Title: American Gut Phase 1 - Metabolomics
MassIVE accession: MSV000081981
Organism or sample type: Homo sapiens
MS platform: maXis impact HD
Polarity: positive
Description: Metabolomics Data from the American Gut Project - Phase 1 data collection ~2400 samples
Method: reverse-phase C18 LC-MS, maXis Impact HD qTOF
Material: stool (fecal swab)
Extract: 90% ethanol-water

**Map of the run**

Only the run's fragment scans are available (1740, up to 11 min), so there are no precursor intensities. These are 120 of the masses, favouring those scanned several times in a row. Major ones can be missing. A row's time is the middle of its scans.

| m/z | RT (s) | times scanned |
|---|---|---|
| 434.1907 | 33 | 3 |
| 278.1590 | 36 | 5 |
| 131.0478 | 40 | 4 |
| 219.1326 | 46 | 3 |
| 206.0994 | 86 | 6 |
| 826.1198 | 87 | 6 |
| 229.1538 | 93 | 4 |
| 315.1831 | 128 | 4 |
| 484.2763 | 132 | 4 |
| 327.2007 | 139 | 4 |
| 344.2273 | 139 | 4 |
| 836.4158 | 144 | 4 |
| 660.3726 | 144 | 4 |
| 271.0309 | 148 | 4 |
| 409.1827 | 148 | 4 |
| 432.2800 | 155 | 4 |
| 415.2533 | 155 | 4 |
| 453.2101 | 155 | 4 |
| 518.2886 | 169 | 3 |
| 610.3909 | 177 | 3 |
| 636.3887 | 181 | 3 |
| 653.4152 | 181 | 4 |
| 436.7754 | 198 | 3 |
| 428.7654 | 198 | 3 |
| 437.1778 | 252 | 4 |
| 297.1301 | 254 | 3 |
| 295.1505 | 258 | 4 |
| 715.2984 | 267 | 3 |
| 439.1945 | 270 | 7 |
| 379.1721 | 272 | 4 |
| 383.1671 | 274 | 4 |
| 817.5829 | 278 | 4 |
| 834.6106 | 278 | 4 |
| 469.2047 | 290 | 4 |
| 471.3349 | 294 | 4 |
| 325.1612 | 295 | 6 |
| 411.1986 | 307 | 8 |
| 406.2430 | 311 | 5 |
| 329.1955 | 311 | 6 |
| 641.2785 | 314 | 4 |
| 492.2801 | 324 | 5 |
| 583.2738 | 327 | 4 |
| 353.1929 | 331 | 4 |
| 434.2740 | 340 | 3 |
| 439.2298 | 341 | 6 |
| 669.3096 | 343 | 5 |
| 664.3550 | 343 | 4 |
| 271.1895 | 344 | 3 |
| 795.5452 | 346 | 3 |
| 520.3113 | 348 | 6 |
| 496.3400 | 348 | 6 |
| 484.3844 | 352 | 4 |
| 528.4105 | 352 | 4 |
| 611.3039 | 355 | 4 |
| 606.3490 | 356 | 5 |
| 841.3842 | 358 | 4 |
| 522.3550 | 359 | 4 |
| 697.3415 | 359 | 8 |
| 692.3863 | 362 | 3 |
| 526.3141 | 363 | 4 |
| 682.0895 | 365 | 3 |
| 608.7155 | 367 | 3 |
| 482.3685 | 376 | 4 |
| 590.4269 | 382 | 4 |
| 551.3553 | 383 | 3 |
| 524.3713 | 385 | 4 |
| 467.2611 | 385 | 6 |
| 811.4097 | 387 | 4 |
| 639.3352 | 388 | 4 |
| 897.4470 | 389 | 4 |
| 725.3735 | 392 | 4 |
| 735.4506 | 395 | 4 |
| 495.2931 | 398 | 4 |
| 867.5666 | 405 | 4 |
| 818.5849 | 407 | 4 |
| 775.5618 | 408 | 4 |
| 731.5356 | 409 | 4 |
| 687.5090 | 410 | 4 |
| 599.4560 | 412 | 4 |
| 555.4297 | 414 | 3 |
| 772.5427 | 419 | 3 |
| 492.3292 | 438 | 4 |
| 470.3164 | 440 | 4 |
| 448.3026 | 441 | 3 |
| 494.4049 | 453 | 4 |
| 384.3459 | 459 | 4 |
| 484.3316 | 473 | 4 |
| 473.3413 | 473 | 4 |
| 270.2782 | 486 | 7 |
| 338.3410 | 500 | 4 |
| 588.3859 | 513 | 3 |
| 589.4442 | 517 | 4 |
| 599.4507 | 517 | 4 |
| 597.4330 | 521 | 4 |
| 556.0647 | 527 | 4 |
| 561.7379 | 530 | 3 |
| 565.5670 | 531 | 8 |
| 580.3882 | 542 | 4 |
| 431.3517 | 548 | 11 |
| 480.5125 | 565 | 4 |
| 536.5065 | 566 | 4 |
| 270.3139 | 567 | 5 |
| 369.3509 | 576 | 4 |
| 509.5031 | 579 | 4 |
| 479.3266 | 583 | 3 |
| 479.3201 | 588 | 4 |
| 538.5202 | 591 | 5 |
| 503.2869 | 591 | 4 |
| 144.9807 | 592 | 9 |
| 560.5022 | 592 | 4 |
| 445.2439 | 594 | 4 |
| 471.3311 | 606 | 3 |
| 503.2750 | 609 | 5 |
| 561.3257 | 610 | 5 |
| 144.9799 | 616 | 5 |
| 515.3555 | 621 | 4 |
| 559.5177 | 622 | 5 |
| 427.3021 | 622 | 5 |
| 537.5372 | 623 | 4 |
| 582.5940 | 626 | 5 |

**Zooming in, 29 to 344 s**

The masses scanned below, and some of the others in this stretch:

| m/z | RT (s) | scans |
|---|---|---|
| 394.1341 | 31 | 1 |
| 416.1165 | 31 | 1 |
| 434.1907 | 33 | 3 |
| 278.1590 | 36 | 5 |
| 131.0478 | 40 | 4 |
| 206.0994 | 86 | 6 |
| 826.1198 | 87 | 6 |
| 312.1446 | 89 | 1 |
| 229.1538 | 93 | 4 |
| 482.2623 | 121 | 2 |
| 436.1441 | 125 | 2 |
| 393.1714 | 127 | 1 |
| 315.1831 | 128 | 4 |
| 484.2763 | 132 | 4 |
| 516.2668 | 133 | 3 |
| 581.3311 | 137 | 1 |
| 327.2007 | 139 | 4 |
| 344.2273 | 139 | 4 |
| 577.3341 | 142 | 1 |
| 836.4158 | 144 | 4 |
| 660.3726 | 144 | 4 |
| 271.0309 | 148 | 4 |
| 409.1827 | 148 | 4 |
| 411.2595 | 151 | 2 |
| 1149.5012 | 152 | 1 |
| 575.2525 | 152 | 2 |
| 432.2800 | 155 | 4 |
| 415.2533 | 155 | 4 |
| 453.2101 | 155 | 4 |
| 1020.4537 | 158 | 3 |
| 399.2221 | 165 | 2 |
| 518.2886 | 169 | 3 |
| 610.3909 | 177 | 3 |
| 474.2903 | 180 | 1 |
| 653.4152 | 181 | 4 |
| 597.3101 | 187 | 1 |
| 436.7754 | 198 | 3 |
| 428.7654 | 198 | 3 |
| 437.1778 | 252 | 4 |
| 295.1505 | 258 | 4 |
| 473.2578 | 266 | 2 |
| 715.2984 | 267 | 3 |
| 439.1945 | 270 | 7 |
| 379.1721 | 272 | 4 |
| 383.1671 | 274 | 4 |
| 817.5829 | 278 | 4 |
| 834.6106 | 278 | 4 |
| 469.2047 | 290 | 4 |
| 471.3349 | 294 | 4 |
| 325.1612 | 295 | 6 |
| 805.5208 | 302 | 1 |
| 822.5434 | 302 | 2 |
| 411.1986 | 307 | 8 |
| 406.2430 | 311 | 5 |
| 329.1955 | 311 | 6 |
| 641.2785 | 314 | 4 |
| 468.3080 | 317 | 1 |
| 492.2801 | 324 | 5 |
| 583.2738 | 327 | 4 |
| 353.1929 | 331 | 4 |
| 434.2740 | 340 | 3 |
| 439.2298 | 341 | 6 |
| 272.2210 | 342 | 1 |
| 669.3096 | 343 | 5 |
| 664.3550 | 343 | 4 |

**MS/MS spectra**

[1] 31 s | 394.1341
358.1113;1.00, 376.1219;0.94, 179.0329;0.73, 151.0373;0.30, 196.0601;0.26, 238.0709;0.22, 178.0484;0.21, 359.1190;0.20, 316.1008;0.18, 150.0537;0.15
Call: The ion is C15H24NO11+.
Fragment ions:
- 376.1219 C15H22NO10+ (H2O lost)
- 359.1190 C15H21NO9+•
- 358.1113 C15H20NO9+ (2 H2O lost)
- 316.1008 C13H18NO8+ (C2H6O3 lost)
- 196.0601 C9H10NO4+
- 179.0329 C9H7O4+
- 178.0484 C9H8NO3+
- 151.0373 C8H7O3+
- 150.0537 C8H8NO2+

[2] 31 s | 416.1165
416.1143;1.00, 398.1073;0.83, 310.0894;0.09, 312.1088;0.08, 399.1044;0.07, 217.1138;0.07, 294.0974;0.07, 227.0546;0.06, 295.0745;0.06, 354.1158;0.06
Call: The ion is C15H23NNaO11+. This ion alone may not settle the call.

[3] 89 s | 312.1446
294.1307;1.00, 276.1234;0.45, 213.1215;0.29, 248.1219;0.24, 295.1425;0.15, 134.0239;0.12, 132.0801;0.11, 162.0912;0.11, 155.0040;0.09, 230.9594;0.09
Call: Mass differences fit 2 H2O to 276.1234, C6H12O6 to 132.0801. Small ions: 132.0801 C9H10N+.

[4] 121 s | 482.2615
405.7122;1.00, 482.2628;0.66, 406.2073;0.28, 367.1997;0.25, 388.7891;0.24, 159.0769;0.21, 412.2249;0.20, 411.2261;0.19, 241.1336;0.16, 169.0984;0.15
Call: Unknown.

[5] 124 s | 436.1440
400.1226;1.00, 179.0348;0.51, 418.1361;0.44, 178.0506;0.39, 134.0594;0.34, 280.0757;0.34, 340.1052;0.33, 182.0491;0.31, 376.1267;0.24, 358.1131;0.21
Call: Mass differences fit 2 H2O to 400.1226.

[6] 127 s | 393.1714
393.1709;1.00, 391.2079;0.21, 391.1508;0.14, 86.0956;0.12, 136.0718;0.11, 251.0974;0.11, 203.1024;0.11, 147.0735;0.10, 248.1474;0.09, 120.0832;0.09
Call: Small ions: 86.0956 C5H12N+. Commonly read as 86.0956 (leucine or isoleucine immonium), though other structures fit.

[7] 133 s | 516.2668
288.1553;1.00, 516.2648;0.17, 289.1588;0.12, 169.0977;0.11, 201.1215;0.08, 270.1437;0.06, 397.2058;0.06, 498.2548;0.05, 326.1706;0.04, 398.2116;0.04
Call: Likely formula C22H37N5O9 ([M+H]+, ion C22H38N5O9+). Class: Polypeptides.
Fragment ions:
- 516.2648 precursor
- 498.2548 C22H36N5O8+ (H2O lost)
- 397.2058 C18H29N4O6+
- 270.1437 C12H20N3O4+
- 201.1215 C9H17N2O3+
Ranked candidates for C22H37N5O9 [M+H]+:
- 0.12 CC(C)CC(NC(=O)C(N)CC(=O)O)C(=O)N1CCCC1C(=O)NC(C)C(=O)NC(C(=O)O)C(C)O (in silico)
- 0.08 CCC(C)C(NC(=O)C(N)CC(=O)O)C(=O)N1CCCC1C(=O)NC(C)C(=O)NC(C(=O)O)C(C)O (in silico)
- 0.80 other

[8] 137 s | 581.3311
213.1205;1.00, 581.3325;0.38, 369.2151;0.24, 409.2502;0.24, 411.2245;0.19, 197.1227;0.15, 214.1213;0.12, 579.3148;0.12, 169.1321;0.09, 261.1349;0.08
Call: Unknown.

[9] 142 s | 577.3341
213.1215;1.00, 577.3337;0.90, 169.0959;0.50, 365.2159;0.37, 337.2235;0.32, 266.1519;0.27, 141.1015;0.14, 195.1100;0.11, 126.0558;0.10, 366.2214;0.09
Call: Likely formula C28H44N6O7 ([M+H]+, ion C28H45N6O7+). Class: Polypeptides.
Fragment ions:
- 577.3337 precursor
- 365.2159 C18H29N4O4+
- 266.1519 C18H20NO+
- 213.1215 C10H17N2O3+
- 169.0959 C8H13N2O2+
- 141.1015 C7H13N2O+
Ranked candidates for C28H44N6O7 [M+H]+:
- 0.19 CC(N)C(=O)N1CCCC1C(=O)N1CCCC1C(=O)NC(C(=O)N1CCCC1C(=O)N1CCCC1C(=O)O)C(C)C (in silico)
- 0.81 other

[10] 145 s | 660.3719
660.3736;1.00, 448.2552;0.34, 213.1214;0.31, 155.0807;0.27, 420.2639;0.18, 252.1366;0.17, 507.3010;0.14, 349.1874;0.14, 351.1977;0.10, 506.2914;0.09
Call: Unknown.

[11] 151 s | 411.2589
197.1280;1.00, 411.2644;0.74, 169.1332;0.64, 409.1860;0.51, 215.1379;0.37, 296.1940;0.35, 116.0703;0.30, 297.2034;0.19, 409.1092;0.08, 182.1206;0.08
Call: Small ions: 169.1332 C9H17N2O+, 116.0703 C5H10NO2+.

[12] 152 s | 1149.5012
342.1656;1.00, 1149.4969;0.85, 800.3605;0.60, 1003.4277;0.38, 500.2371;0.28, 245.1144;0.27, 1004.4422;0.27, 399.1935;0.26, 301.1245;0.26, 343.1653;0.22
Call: Tentative composition C49H73N12O20+.

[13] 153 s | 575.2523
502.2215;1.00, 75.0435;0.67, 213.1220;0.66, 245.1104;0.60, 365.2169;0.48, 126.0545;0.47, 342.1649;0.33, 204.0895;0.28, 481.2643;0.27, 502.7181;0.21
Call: Level 4: C33H35FN2O6 | [M+H]+.
Fragment ions:
- 342.1649 C24H21FN+
- 245.1104 C10H17N2O5+
- 75.0435 C3H7O2+

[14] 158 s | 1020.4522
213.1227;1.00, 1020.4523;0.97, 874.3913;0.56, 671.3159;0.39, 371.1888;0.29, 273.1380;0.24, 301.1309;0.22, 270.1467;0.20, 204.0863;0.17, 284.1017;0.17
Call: Tentative composition C45H66N9O18+.
Fragment ions:
- 1020.4523 precursor
- 301.1309 C20H17N2O+
- 284.1017 C15H14N3O3+
- 270.1467 C17H20NO2+
- 213.1227 C10H17N2O3+

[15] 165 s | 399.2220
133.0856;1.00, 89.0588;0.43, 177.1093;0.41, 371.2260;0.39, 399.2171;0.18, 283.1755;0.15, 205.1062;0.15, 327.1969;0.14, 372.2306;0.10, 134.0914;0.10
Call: Likely formula C17H34O10 ([M+H]+, ion C17H35O10+).
Fragment ions:
- 399.2171 precursor
- 371.2260 C16H35O9+ (CO lost)
- 327.1969 C14H31O8+ (C3H4O2 lost)
- 205.1062 C9H17O5+
- 133.0856 C6H13O3+
- 89.0588 C4H9O2+
Ranked candidates for C17H34O10 [M+H]+:
- 0.34 O=C(O)CCOCCOCCOCCOCCOCCOCCOCCO
- 0.12 O=COCCOCCOCCOCCOCCOCCOCCOCCO (in silico)
- 0.54 other

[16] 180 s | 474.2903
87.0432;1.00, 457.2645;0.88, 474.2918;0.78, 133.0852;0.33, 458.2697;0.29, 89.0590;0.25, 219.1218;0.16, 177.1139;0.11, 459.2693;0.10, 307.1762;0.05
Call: Best formula C24H41N3O5 as [M+Na]+; not identified further.
Fragment ions:
- 474.2918 precursor
- 457.2645 C24H38N2NaO5+ (NH3 lost)
- 219.1218 C10H19O5+
- 87.0432 C4H7O2+

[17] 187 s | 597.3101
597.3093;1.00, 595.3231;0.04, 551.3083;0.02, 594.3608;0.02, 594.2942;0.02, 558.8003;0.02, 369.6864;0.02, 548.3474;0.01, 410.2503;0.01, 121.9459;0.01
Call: No annotation.

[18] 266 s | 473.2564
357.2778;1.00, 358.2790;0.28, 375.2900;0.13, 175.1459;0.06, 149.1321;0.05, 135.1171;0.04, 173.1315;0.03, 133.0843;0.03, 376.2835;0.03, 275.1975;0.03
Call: Ursodeoxycholic acid 3-sulfate, CC(CCC(=O)O)C1CCC2C3C(O)CC4CC(OS(=O)(=O)O)CCC4(C)C3CCC12C or a close isomer (C24H40O7S, [M+H]+). Class: Steroids and steroid derivatives.
Fragment ions:
- 357.2778 C21H41O2S+
- 175.1459 C13H19+
- 149.1321 C11H17+
Ranked candidates for C24H40O7S [M+H]+:
- 0.18 Ursodeoxycholic acid 3-sulfate, CC(CCC(=O)O)C1CCC2C3C(O)CC4CC(OS(=O)(=O)O)CCC4(C)C3CCC12C
- 0.08 Chenodeoxycholic acid sulfate, CC(CCC(=O)O)C1CCC2C3C(OS(=O)(=O)O)CC4CC(O)CCC4(C)C3CCC12C
- 0.04 deoxycholic acid 12-sulfate, CC(CCC(=O)O)C1CCC2C3CCC4CC(O)CCC4(C)C3CC(OS(=O)(=O)O)C12C
- 0.70 other

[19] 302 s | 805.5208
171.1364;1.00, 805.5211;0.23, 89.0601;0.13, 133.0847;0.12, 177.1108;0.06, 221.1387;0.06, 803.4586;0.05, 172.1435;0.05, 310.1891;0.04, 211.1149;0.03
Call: Likely formula C38H76O17 ([M+H]+, ion C38H77O17+). Class: Fatty Acyls.
Fragment ions:
- 171.1364 C10H19O2+
- 133.0847 C6H13O3+
- 89.0601 C4H9O2+
Ranked candidates for C38H76O17 [M+H]+:
- 0.47 CCCCCCCC(=O)OCCOCCOCCOCCOCCOCCOCCOCCOCCOCCOCCOCCOCCOCCOCCO
- 0.13 CCCCC(CC)C(=O)OCCOCCOCCOCCOCCOCCOCCOCCOCCOCCOCCOCCOCCOCCOCCO
- 0.40 other

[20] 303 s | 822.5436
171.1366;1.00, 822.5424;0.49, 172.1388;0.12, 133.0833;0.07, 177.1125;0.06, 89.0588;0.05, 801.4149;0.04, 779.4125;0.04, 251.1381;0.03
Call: Elutes with scan 19, and together they fit one molecule, C38H76O17, as [M+H]+ there and [M+NH4]+ here. Tentatively CCCCCCCC(=O)OCCOCCOCCOCCOCCOCCOCCOCCOCCOCCOCCOCCOCCOCCOCCO (C38H76O17, [M+NH4]+). Class: Fatty Acyls.
Fragment ions:
- 822.5424 precursor
- 171.1366 C10H19O2+
- 89.0588 C4H9O2+
Ranked candidates for C38H76O17 [M+NH4]+:
- 0.69 CCCCCCCC(=O)OCCOCCOCCOCCOCCOCCOCCOCCOCCOCCOCCOCCOCCOCCOCCO
- 0.04 CCCCC(CC)C(=O)OCCOCCOCCOCCOCCOCCOCCOCCOCCOCCOCCOCCOCCOCCOCCO
- 0.27 other

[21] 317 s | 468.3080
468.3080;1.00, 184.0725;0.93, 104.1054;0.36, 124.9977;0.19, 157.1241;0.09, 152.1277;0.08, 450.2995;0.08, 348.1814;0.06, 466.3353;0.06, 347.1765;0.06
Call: LPC 14:0, C22H46NO7P, [M+H]+; lysophosphatidylcholine by its class-specific fragments.
Fragment ions:
- 468.3080 precursor
- 184.0725 C5H15NO4P+
- 104.1054 C5H14NO+

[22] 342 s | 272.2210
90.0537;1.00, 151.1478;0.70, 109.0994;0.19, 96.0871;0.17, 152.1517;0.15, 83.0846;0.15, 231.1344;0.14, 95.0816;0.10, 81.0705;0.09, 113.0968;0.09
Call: Likely formula C15H29NO3 ([M+H]+, ion C15H30NO3+). Class: Carboxylic acids and derivatives.
Fragment ions:
- 151.1478 C11H19+
- 109.0994 C8H13+
- 90.0537 C3H8NO2+
- 83.0846 C6H11+

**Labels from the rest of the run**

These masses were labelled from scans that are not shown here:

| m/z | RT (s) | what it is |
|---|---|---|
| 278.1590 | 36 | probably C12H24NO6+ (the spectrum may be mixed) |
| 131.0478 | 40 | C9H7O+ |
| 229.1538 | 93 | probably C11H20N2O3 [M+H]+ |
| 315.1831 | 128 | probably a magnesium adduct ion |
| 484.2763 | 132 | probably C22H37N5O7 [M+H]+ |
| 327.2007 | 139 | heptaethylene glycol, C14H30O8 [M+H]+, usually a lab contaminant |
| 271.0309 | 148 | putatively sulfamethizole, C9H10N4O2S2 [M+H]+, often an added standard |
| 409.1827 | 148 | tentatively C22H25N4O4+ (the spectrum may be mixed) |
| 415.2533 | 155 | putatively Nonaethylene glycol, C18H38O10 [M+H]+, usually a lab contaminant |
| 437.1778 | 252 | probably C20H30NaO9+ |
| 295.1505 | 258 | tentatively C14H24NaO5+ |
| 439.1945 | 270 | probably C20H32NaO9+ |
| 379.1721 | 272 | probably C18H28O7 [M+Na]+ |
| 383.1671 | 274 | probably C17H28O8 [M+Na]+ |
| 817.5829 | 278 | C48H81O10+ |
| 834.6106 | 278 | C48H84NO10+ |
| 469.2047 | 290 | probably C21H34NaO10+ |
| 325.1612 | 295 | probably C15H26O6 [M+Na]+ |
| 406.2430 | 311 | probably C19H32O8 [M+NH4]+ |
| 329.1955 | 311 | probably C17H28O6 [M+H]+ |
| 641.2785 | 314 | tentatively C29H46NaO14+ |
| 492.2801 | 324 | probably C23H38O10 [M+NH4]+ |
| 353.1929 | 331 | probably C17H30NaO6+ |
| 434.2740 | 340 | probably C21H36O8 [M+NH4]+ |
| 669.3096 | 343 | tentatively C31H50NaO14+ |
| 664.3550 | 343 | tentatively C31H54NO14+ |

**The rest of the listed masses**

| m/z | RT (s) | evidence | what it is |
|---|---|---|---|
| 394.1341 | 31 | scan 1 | C15H24NO11+ |
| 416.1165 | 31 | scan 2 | probably C15H23NNaO11+ |
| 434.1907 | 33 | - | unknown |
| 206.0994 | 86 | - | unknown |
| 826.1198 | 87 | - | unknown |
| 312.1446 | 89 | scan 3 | unknown |
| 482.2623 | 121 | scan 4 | unknown |
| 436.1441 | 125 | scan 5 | unknown |
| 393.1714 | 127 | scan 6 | unknown |
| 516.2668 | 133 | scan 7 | probably C22H37N5O9 [M+H]+ |
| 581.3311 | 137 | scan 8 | unknown |
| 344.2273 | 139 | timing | probably [M+NH4]+ of the molecule that gives 327.2007 (heptaethylene glycol), usually a lab contaminant |
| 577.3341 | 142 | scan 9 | probably C28H44N6O7 [M+H]+ |
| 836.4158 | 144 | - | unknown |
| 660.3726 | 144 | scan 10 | unknown |
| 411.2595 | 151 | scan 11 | unknown |
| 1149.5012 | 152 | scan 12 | tentatively C49H73N12O20+ |
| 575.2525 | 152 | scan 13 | probably C33H35FN2O6 [M+H]+ |
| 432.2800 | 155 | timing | probably [M+NH4]+ of the molecule that gives 415.2533 (putatively Nonaethylene glycol), usually a lab contaminant |
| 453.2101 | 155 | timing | probably [M+K]+ of the molecule that gives 415.2533 (putatively Nonaethylene glycol), usually a lab contaminant |
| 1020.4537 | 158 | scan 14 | tentatively C45H66N9O18+ |
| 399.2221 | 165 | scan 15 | probably C17H34O10 [M+H]+ |
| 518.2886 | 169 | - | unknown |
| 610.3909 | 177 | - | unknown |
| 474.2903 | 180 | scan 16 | probably C24H41N3O5 [M+Na]+ |
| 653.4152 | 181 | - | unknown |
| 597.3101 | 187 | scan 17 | unknown |
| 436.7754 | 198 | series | likely a PEG-type polymer or detergent, in a series with steps of C2H4O |
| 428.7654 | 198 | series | likely a PEG-type polymer or detergent, in a series with steps of C2H4O |
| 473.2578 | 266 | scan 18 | Ursodeoxycholic acid 3-sulfate or an isomer, C24H40O7S [M+H]+ |
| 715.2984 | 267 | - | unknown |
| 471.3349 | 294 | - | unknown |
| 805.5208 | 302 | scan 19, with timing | probably [M+H]+ of the molecule that gives 822.5434 (C38H76O17), usually a lab contaminant |
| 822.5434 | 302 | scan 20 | tentatively CCCCCCCC(=O)OCCOCCOCCOCCOCCOCCOCCOCCOCCOCCOCCOCCOCCOCCOCCO, C38H76O17 [M+NH4]+, usually a lab contaminant |
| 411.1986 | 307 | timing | probably [M+Na]+ of the molecule that gives 406.2430 (C19H32O8) |
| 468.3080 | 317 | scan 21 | LPC 14:0, C22H46NO7P [M+H]+ |
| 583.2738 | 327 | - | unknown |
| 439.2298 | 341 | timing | probably [M+Na]+ of the molecule that gives 434.2740 (C21H36O8) |
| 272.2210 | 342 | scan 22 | probably C15H29NO3 [M+H]+ |

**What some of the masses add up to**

- At 139 s, 2 masses probably come from one molecule, heptaethylene glycol (C14H30O8), usually a lab contaminant: 327.2007 [M+H]+ and 344.2273 [M+NH4]+.
- At 155 s, 3 masses probably come from one molecule, putatively Nonaethylene glycol (C18H38O10), usually a lab contaminant: 415.2533 [M+H]+, 432.2800 [M+NH4]+ and 453.2101 [M+K]+.
- At 302 s, 2 masses probably come from one molecule, tentatively CCCCCCCC(=O)OCCOCCOCCOCCOCCOCCOCCOCCOCCOCCOCCOCCOCCOCCOCCO (C38H76O17), usually a lab contaminant: 822.5434 [M+NH4]+ and 805.5208 [M+H]+.
- At 311 s, 2 masses probably come from one molecule, C19H32O8: 406.2430 [M+NH4]+ and 411.1986 [M+Na]+.
- At 340 s, 2 masses probably come from one molecule, C21H36O8: 434.2740 [M+NH4]+ and 439.2298 [M+Na]+.